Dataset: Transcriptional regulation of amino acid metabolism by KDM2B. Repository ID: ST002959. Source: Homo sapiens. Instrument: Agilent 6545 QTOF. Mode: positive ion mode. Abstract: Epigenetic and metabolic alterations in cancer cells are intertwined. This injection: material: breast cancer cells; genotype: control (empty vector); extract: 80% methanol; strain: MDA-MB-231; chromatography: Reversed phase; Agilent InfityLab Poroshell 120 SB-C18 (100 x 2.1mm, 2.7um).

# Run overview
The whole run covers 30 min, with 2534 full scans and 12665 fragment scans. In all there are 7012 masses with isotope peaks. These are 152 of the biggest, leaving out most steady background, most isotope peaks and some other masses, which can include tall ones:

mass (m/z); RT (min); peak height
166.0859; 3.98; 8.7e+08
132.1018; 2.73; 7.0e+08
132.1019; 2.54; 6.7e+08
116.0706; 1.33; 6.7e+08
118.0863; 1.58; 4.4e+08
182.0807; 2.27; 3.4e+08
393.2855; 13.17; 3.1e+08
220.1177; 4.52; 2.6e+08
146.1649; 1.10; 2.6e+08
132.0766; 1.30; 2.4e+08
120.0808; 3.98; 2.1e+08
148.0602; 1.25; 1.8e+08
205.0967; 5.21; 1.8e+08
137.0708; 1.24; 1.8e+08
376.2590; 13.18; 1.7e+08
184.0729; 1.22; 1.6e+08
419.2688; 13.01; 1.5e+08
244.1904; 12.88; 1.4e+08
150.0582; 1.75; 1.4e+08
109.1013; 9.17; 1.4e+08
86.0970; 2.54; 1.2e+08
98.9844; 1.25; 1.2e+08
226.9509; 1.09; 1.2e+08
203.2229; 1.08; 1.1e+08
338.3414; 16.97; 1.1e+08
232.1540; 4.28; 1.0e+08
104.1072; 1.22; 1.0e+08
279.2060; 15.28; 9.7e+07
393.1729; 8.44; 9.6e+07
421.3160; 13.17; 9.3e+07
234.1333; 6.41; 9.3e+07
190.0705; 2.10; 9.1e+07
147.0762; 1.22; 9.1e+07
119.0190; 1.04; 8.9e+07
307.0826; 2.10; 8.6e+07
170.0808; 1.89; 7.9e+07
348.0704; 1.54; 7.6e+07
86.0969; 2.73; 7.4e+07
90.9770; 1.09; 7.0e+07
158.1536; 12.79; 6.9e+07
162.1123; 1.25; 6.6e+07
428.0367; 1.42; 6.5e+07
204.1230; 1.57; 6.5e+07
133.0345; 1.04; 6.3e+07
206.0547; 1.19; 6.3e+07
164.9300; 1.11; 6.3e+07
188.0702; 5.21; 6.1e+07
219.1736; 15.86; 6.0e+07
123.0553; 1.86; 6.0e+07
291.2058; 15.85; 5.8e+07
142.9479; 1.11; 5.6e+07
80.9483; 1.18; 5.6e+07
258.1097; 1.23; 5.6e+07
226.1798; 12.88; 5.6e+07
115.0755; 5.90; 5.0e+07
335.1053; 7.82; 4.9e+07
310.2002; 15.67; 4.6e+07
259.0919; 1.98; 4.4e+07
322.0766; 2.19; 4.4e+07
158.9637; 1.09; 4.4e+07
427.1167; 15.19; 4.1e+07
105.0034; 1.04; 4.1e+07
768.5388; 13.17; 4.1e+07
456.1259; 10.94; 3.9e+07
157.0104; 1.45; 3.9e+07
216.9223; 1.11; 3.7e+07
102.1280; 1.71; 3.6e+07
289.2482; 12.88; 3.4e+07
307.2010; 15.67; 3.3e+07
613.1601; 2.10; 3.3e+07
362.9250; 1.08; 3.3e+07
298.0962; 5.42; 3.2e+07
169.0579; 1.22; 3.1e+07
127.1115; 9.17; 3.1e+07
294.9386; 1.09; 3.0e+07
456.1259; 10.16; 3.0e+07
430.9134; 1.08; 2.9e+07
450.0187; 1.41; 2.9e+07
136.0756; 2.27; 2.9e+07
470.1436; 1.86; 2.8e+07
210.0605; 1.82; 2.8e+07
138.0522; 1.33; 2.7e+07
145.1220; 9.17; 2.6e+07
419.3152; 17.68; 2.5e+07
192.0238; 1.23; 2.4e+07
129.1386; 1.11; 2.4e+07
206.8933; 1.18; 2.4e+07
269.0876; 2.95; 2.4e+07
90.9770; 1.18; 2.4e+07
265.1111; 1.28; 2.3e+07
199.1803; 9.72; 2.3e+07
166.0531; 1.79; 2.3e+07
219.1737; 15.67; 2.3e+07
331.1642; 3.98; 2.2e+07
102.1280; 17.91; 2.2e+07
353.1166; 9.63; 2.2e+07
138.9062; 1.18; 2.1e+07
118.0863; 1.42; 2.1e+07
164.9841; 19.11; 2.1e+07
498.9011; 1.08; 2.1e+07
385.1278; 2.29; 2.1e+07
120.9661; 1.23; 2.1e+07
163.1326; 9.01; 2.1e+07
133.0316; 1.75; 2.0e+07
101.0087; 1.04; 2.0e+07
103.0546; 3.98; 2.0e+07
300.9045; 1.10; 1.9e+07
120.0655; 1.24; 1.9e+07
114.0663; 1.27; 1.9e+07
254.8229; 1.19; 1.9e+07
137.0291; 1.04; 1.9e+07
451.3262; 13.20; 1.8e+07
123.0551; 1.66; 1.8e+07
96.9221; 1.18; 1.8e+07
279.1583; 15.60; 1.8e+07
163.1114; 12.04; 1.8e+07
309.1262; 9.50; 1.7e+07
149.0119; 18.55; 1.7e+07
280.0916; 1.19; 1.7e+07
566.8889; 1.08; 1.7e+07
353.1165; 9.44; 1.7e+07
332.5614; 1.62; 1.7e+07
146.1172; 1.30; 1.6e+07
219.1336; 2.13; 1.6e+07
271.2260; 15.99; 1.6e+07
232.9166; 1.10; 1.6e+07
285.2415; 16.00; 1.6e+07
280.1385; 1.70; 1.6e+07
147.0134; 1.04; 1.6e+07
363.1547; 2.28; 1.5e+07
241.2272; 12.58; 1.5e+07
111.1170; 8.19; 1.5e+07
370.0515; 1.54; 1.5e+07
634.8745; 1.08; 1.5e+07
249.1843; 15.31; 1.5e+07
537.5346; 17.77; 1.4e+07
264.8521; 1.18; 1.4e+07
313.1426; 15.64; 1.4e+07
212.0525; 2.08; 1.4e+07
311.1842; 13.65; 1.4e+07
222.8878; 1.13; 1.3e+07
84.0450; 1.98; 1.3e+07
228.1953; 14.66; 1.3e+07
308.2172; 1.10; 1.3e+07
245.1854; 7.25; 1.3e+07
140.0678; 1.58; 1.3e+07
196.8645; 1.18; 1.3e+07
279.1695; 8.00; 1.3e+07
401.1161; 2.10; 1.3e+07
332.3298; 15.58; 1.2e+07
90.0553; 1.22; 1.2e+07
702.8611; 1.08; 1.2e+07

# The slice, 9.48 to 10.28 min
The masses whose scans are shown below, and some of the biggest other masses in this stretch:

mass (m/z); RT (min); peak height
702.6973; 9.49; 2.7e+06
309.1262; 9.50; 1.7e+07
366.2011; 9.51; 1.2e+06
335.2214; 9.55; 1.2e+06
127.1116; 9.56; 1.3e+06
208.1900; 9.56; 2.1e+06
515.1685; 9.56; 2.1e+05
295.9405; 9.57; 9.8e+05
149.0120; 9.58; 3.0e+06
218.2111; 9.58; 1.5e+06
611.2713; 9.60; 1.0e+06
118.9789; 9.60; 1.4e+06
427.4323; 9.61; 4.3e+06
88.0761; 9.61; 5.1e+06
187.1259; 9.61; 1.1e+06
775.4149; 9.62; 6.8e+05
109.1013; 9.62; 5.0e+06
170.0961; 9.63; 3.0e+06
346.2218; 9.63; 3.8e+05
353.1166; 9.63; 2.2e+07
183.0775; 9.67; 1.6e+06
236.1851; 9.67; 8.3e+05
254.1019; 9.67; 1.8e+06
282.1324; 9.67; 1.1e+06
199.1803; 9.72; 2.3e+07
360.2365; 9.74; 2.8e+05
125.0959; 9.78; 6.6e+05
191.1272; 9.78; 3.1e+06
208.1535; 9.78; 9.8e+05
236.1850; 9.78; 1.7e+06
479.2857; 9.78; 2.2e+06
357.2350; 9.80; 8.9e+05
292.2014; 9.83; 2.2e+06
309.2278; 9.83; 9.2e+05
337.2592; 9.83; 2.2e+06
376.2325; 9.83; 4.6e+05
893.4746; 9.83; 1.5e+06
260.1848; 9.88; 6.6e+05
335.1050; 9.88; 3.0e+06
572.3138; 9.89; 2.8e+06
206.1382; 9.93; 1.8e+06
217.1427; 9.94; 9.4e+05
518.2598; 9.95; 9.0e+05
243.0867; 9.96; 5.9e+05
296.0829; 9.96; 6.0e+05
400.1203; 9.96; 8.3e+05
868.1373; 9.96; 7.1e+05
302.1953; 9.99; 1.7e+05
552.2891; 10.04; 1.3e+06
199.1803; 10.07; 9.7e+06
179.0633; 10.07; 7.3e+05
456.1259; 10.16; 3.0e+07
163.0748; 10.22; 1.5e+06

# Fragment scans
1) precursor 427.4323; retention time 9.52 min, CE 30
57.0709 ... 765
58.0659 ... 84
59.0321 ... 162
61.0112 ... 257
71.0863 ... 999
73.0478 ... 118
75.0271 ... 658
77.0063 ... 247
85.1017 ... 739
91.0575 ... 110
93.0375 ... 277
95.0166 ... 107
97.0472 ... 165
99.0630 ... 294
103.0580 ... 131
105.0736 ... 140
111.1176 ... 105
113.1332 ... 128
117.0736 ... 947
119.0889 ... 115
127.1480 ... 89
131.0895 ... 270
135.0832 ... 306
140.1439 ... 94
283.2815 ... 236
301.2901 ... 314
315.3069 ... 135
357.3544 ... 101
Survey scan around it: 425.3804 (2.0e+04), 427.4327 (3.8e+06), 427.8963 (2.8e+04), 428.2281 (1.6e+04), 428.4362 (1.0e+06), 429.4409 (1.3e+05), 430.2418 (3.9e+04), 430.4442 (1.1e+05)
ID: Small ions: 140.1439 C9H18N+, 113.1332 C8H17+, 111.1176 C8H15+, 85.1017 C6H13+. No formula scored well. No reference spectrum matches.

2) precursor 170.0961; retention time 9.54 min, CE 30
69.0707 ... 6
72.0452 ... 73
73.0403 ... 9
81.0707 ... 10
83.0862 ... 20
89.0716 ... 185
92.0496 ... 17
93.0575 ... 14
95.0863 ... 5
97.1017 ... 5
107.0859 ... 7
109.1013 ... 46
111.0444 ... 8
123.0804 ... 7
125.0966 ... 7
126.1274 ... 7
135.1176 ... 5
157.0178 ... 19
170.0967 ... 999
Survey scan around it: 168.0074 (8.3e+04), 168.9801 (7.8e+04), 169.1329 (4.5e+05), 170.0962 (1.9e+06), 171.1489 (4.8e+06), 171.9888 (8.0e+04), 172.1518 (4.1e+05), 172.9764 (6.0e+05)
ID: The ion is C12H12N+.

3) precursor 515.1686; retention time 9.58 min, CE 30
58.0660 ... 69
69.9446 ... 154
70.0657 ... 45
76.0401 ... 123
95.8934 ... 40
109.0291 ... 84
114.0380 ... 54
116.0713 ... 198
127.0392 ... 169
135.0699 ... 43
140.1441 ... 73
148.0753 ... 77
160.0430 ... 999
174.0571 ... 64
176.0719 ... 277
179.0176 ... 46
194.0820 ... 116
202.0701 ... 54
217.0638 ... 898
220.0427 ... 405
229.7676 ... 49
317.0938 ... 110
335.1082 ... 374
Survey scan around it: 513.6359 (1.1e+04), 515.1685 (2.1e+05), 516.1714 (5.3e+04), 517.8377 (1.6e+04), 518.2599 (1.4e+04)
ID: Neutral losses: C6H12O6 to 335.1082. Small ions: 140.1441 C9H18N+, 127.0392 C6H7O3+, 116.0713 C5H10NO2+, 109.0291 C6H5O2+, 76.0401 C2H6NO2+. No formula scored well. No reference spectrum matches.

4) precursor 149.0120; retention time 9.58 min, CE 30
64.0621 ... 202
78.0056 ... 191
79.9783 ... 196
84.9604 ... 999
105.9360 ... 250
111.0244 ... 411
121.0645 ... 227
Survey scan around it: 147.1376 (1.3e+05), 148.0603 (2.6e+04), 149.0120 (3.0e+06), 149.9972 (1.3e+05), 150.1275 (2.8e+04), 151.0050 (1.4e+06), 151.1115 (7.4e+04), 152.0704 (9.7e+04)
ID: Likely inorganic or metal-containing ion. A better scan would help confirm this. (p = 0.78)

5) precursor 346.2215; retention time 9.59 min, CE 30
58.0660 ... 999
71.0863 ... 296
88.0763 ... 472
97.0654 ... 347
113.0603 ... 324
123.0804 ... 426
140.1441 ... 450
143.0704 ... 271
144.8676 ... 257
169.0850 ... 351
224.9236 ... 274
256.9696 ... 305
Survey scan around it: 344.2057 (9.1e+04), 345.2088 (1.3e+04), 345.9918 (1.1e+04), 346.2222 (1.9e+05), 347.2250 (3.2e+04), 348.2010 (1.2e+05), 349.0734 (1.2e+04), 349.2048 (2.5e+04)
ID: Best ion formula, uncertain: C17H32NO6+. (p = 0.71).
Peak assignments:
  143.0704 C7H11O3+
  140.1441 C9H18N+
  123.0804 C8H11O+
  113.0603 C6H9O2+
  97.0654 C6H9O+
  88.0763 C4H10NO+
  71.0863 C5H11+
  58.0660 C3H8N+

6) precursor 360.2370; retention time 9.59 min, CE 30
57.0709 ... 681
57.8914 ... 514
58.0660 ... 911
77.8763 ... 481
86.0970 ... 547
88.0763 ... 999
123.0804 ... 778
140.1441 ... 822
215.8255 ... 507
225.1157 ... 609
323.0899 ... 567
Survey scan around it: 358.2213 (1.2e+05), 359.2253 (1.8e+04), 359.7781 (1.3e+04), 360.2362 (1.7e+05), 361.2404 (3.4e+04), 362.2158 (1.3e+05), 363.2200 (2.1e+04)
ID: Best ion formula, uncertain: C18H34NO6+. (p = 0.76).
Peak assignments:
  140.1441 C9H18N+
  123.0804 C8H11O+
  88.0763 C4H10NO+
  86.0970 C5H12N+
  58.0660 C3H8N+
  57.0709 C4H9+

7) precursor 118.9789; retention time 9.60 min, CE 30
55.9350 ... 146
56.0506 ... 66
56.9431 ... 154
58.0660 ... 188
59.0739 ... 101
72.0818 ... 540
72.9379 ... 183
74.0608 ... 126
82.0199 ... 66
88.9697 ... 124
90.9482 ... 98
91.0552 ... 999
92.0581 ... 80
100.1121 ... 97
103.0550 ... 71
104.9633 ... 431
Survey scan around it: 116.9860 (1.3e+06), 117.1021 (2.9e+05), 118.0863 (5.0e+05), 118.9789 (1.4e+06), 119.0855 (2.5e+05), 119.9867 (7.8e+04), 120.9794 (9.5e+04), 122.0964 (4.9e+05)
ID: Likely inorganic or metal-containing ion. A better scan would help confirm this. (p = 0.78)

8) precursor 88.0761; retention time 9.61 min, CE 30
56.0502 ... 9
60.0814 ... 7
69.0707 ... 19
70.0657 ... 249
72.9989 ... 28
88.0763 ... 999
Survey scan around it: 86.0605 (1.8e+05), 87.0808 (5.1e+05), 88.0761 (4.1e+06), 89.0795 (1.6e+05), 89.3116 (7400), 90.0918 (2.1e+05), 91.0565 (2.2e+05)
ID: The ion is C4H10NO+. (p = 0.92).
Peak assignments:
  88.0763 C4H10NO+ (precursor)
  70.0657 C4H8N+
Chance of each structure:
  Diethanolamine, OCCNCCO as [M+H-H2O]+: 0.28
  1,2-dimethylaziridin-2-ol, CN1CC1(C)O as [M+H]+: 0.05
  2-(1-Aziridinyl)ethanol, OCCN1CC1 as [M+H]+: 0.04
  other: 0.63

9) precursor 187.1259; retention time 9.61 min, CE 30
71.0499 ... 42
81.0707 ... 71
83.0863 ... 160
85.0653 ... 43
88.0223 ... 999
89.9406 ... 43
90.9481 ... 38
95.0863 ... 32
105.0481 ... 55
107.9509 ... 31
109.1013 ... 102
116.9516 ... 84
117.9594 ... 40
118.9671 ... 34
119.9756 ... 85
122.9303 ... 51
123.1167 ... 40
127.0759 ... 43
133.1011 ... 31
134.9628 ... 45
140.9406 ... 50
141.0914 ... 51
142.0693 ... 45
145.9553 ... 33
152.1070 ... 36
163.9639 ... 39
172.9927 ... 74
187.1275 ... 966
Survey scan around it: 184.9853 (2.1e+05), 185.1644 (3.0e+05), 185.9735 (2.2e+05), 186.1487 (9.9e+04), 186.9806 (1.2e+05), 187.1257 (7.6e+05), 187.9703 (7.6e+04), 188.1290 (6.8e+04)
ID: Tentatively 3-cyclohexyl-1,1-dimethylthiourea, CN(C)C(=S)NC1CCCCC1 (C9H18N2S, [M+H]+). (p = 0.59).
Peak assignments:
  187.1275 C9H19N2S+ (precursor)
  142.0693 C7H12NS+
  109.1013 C8H13+
  105.0481 C3H9N2S+
  88.0223 C3H6NS+
  83.0863 C6H11+
  81.0707 C6H9+
Chance of each structure for C9H18N2S [M+H]+:
  3-cyclohexyl-1,1-dimethylthiourea, CN(C)C(=S)NC1CCCCC1: 0.59
  other: 0.41

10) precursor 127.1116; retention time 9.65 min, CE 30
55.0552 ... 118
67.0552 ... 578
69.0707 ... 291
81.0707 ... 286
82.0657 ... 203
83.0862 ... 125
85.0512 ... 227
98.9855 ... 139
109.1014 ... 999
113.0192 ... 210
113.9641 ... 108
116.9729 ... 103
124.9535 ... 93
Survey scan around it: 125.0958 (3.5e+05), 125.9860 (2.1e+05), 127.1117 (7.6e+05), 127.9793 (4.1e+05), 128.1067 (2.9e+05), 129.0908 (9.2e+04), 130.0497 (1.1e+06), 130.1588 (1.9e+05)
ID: Likely formula C8H14O ([M+H]+, ion C8H15O+). (p = 0.95).
Peak assignments:
  109.1014 C8H13+
  83.0862 C6H11+
  81.0707 C6H9+
  69.0707 C5H9+
  67.0552 C5H7+
  55.0552 C4H7+
Chance of each structure for C8H14O [M+H]+:
  sulcatone, CC(=O)CCC=C(C)C: 0.26
  5-Octen-2-one, CCC=CCCC(C)=O: 0.05
  3,5-dimethylcyclohexanone, CC1CC(=O)CC(C)C1: 0.04
  5-Methyl-5-hepten-2-one, CC=C(C)CCC(C)=O: 0.03
  other: 0.62

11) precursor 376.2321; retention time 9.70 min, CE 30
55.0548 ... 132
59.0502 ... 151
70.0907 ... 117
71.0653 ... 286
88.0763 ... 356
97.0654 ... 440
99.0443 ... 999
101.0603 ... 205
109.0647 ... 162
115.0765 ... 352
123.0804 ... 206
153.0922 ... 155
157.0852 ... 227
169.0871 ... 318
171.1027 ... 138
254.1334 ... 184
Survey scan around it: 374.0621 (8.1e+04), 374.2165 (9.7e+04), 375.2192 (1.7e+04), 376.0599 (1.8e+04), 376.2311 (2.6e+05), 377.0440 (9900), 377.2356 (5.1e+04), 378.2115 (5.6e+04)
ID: The ion is C18H34NO7+. (p = 0.95).
Peak assignments:
  171.1027 C9H15O3+
  169.0871 C9H13O3+
  153.0922 C9H13O2+
  123.0804 C8H11O+
  115.0765 C6H11O2+
  109.0647 C7H9O+
  101.0603 C5H9O2+
  99.0443 C5H7O2+
  97.0654 C6H9O+
  59.0502 C3H7O+
  55.0548 C4H7+

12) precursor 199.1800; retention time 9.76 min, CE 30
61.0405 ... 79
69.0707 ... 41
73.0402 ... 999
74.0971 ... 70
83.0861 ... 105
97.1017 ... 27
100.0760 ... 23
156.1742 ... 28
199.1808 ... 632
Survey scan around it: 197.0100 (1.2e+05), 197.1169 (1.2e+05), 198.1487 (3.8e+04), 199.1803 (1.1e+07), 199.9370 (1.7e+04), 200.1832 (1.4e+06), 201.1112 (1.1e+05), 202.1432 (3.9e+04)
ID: Likely formula C11H22N2O ([M+H]+, ion C11H23N2O+). (p = 0.94).
Peak assignments:
  199.1808 C11H23N2O+ (precursor)
  83.0861 C6H11+
  74.0971 C4H12N+
  73.0402 C2H5N2O+
  69.0707 C5H9+

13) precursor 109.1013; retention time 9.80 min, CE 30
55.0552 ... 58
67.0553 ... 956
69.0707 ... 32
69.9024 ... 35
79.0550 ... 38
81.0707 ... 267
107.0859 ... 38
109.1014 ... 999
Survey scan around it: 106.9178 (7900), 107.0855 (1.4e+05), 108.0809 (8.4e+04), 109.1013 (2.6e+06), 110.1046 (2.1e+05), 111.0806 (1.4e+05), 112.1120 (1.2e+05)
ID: The ion is C8H13+. (p = 1.00).
Peak assignments:
  109.1014 C8H13+ (precursor)
  81.0707 C6H9+
  79.0550 C6H7+
  67.0553 C5H7+
  55.0552 C4H7+

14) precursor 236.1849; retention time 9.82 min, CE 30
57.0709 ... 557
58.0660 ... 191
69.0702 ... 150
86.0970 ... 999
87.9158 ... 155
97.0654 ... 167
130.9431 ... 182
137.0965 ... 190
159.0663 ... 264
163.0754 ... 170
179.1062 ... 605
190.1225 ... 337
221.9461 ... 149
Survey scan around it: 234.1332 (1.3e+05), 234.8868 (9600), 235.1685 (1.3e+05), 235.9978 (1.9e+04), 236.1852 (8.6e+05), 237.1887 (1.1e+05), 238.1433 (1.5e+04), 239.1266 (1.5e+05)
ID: The ion is C11H26NO4+. (p = 0.98).
Peak assignments:
  137.0965 C9H13O+
  97.0654 C6H9O+
  86.0970 C5H12N+
  69.0702 C5H9+
  58.0660 C3H8N+
  57.0709 C4H9+

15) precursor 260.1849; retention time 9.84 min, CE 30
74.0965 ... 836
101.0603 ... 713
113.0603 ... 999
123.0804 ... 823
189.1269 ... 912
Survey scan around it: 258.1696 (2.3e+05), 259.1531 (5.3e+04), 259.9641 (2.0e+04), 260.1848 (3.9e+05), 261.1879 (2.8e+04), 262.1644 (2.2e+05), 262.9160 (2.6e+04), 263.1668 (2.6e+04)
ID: The ion is C13H26NO4+. (p = 0.94).
Peak assignments:
  123.0804 C8H11O+
  113.0603 C6H9O2+
  101.0603 C5H9O2+
  74.0965 C4H12N+

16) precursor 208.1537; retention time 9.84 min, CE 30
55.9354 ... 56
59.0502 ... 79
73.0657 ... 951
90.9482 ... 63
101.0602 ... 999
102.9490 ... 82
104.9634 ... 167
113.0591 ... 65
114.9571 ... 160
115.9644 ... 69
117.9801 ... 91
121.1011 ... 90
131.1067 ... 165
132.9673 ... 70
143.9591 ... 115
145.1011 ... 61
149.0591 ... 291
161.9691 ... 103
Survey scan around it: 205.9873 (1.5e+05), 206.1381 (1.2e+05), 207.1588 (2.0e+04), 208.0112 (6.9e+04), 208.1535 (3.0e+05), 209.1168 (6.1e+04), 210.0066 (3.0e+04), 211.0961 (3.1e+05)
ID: Likely formula C9H18O4 ([M+NH4]+, ion C9H22NO4+). (p = 0.98).
Peak assignments:
  131.1067 C7H15O2+
  113.0591 C6H9O2+
  101.0602 C5H9O2+
  73.0657 C4H9O+
  59.0502 C3H7O+
Chance of each structure for C9H18O4 [M+NH4]+:
  1-(1-methoxypropan-2-yloxy)propan-2-yl acetate, COCC(C)OCC(C)OC(C)=O: 0.24
  2-(1-methoxypropan-2-yloxy)propyl acetate, COCC(C)OC(C)COC(C)=O: 0.05
  2-(2-methoxypropoxy)propyl acetate, COC(C)COC(C)COC(C)=O: 0.05
  other: 0.66

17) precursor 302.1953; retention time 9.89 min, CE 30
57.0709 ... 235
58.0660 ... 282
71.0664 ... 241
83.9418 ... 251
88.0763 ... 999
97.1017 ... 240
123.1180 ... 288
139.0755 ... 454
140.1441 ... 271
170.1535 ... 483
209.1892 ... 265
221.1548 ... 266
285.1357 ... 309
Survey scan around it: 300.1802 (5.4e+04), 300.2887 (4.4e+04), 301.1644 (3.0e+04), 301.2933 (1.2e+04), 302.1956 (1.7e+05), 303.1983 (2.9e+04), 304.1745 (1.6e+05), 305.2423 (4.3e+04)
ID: The ion is C15H28NO5+. (p = 0.94).
Peak assignments:
  221.1548 C14H21O2+
  140.1441 C9H18N+
  139.0755 C8H11O2+
  123.1180 C9H15+
  97.1017 C7H13+
  88.0763 C4H10NO+
  58.0660 C3H8N+
  57.0709 C4H9+

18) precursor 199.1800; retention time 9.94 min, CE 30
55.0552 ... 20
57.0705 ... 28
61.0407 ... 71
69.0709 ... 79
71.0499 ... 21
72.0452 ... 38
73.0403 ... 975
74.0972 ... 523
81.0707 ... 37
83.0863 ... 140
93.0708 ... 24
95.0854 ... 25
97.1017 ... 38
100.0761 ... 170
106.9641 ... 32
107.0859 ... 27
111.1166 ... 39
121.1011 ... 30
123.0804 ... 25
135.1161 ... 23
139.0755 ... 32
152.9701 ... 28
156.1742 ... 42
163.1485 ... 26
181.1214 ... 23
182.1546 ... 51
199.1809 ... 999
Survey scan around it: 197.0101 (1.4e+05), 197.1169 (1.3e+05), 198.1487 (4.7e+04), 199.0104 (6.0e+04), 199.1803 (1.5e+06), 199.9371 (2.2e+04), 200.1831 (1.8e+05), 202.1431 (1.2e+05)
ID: Likely formula C11H22N2O ([M+H]+, ion C11H23N2O+). (p = 0.91).
Peak assignments:
  199.1809 C11H23N2O+ (precursor)
  182.1546 C11H20NO+
  100.0761 C5H10NO+
  83.0863 C6H11+
  74.0972 C4H12N+
  73.0403 C2H5N2O+
  69.0709 C5H9+
Chance of each structure for C11H22N2O [M+H]+:
  3-cyclohexyl-1,1-diethylurea, CCN(CC)C(=O)NC1CCCCC1: 0.10
  other: 0.90

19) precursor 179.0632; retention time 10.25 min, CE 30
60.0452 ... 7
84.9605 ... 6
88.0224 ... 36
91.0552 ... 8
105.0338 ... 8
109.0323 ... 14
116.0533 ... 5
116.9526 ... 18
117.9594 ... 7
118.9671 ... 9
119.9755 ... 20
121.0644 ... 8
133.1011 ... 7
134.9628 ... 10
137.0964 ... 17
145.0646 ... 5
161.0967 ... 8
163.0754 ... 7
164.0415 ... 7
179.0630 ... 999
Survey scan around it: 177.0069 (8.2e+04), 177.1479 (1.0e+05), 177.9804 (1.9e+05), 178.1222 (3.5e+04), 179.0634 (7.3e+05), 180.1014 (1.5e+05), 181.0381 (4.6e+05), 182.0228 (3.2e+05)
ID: Likely inorganic or metal-containing ion. A better scan would help confirm this. (p = 0.78)

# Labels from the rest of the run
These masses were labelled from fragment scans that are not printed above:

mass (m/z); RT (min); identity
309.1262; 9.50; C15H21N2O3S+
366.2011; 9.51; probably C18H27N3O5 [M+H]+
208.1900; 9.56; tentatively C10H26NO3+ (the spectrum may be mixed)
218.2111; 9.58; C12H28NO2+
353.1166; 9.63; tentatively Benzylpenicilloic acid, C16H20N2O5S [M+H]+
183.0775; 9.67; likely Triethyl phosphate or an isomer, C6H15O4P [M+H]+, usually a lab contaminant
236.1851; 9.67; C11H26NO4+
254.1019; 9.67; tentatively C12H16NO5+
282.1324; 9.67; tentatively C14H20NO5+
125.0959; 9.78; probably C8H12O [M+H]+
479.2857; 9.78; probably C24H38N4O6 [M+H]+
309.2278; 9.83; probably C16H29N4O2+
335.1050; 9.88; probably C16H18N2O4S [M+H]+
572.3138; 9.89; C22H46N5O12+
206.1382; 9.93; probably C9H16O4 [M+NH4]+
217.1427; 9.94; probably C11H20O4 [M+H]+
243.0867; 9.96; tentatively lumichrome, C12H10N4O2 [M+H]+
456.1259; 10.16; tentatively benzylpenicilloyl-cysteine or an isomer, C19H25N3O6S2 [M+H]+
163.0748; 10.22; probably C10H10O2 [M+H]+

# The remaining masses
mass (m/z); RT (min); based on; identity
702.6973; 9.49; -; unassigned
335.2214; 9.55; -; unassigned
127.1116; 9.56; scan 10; probably C8H14O [M+H]+
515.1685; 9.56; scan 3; unassigned
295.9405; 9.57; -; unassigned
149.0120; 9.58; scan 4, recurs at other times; probably an inorganic or metal-containing ion (perhaps background, or a peak's tail)
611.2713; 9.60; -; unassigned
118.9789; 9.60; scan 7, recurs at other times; probably an inorganic or metal-containing ion (perhaps background, or a peak's tail)
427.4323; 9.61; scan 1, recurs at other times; unassigned (perhaps background, or a peak's tail)
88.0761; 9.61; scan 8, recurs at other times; C4H10NO+ (perhaps background, or a peak's tail)
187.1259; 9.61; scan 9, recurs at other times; tentatively 3-cyclohexyl-1,1-dimethylthiourea, C9H18N2S [M+H]+ (perhaps background, or a peak's tail)
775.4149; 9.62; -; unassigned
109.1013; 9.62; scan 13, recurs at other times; C8H13+ (perhaps background, or a peak's tail)
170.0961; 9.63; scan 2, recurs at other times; probably C12H12N+ (perhaps background, or a peak's tail)
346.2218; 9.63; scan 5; tentatively C17H32NO6+
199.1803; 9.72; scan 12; probably C11H22N2O [M+H]+
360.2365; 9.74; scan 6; tentatively C18H34NO6+
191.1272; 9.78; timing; probably [M+H]+ of the molecule that gives 208.1535 (C9H18O4)
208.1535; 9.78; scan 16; probably C9H18O4 [M+NH4]+
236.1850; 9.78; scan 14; C11H26NO4+
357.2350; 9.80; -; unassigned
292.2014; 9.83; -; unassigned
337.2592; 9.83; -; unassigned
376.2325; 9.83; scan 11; C18H34NO7+
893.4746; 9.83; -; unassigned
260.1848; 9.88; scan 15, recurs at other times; C13H26NO4+ (perhaps background, or a peak's tail)
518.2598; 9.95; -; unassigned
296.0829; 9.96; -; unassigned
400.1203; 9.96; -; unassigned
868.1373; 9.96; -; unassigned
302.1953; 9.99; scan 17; C15H28NO5+
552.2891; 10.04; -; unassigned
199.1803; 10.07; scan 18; probably C11H22N2O [M+H]+
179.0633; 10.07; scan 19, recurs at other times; probably an inorganic or metal-containing ion (perhaps background, or a peak's tail)

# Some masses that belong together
- At 9.78 min, 2 masses probably come from one molecule, C9H18O4: 208.1535 [M+NH4]+ and 191.1272 [M+H]+.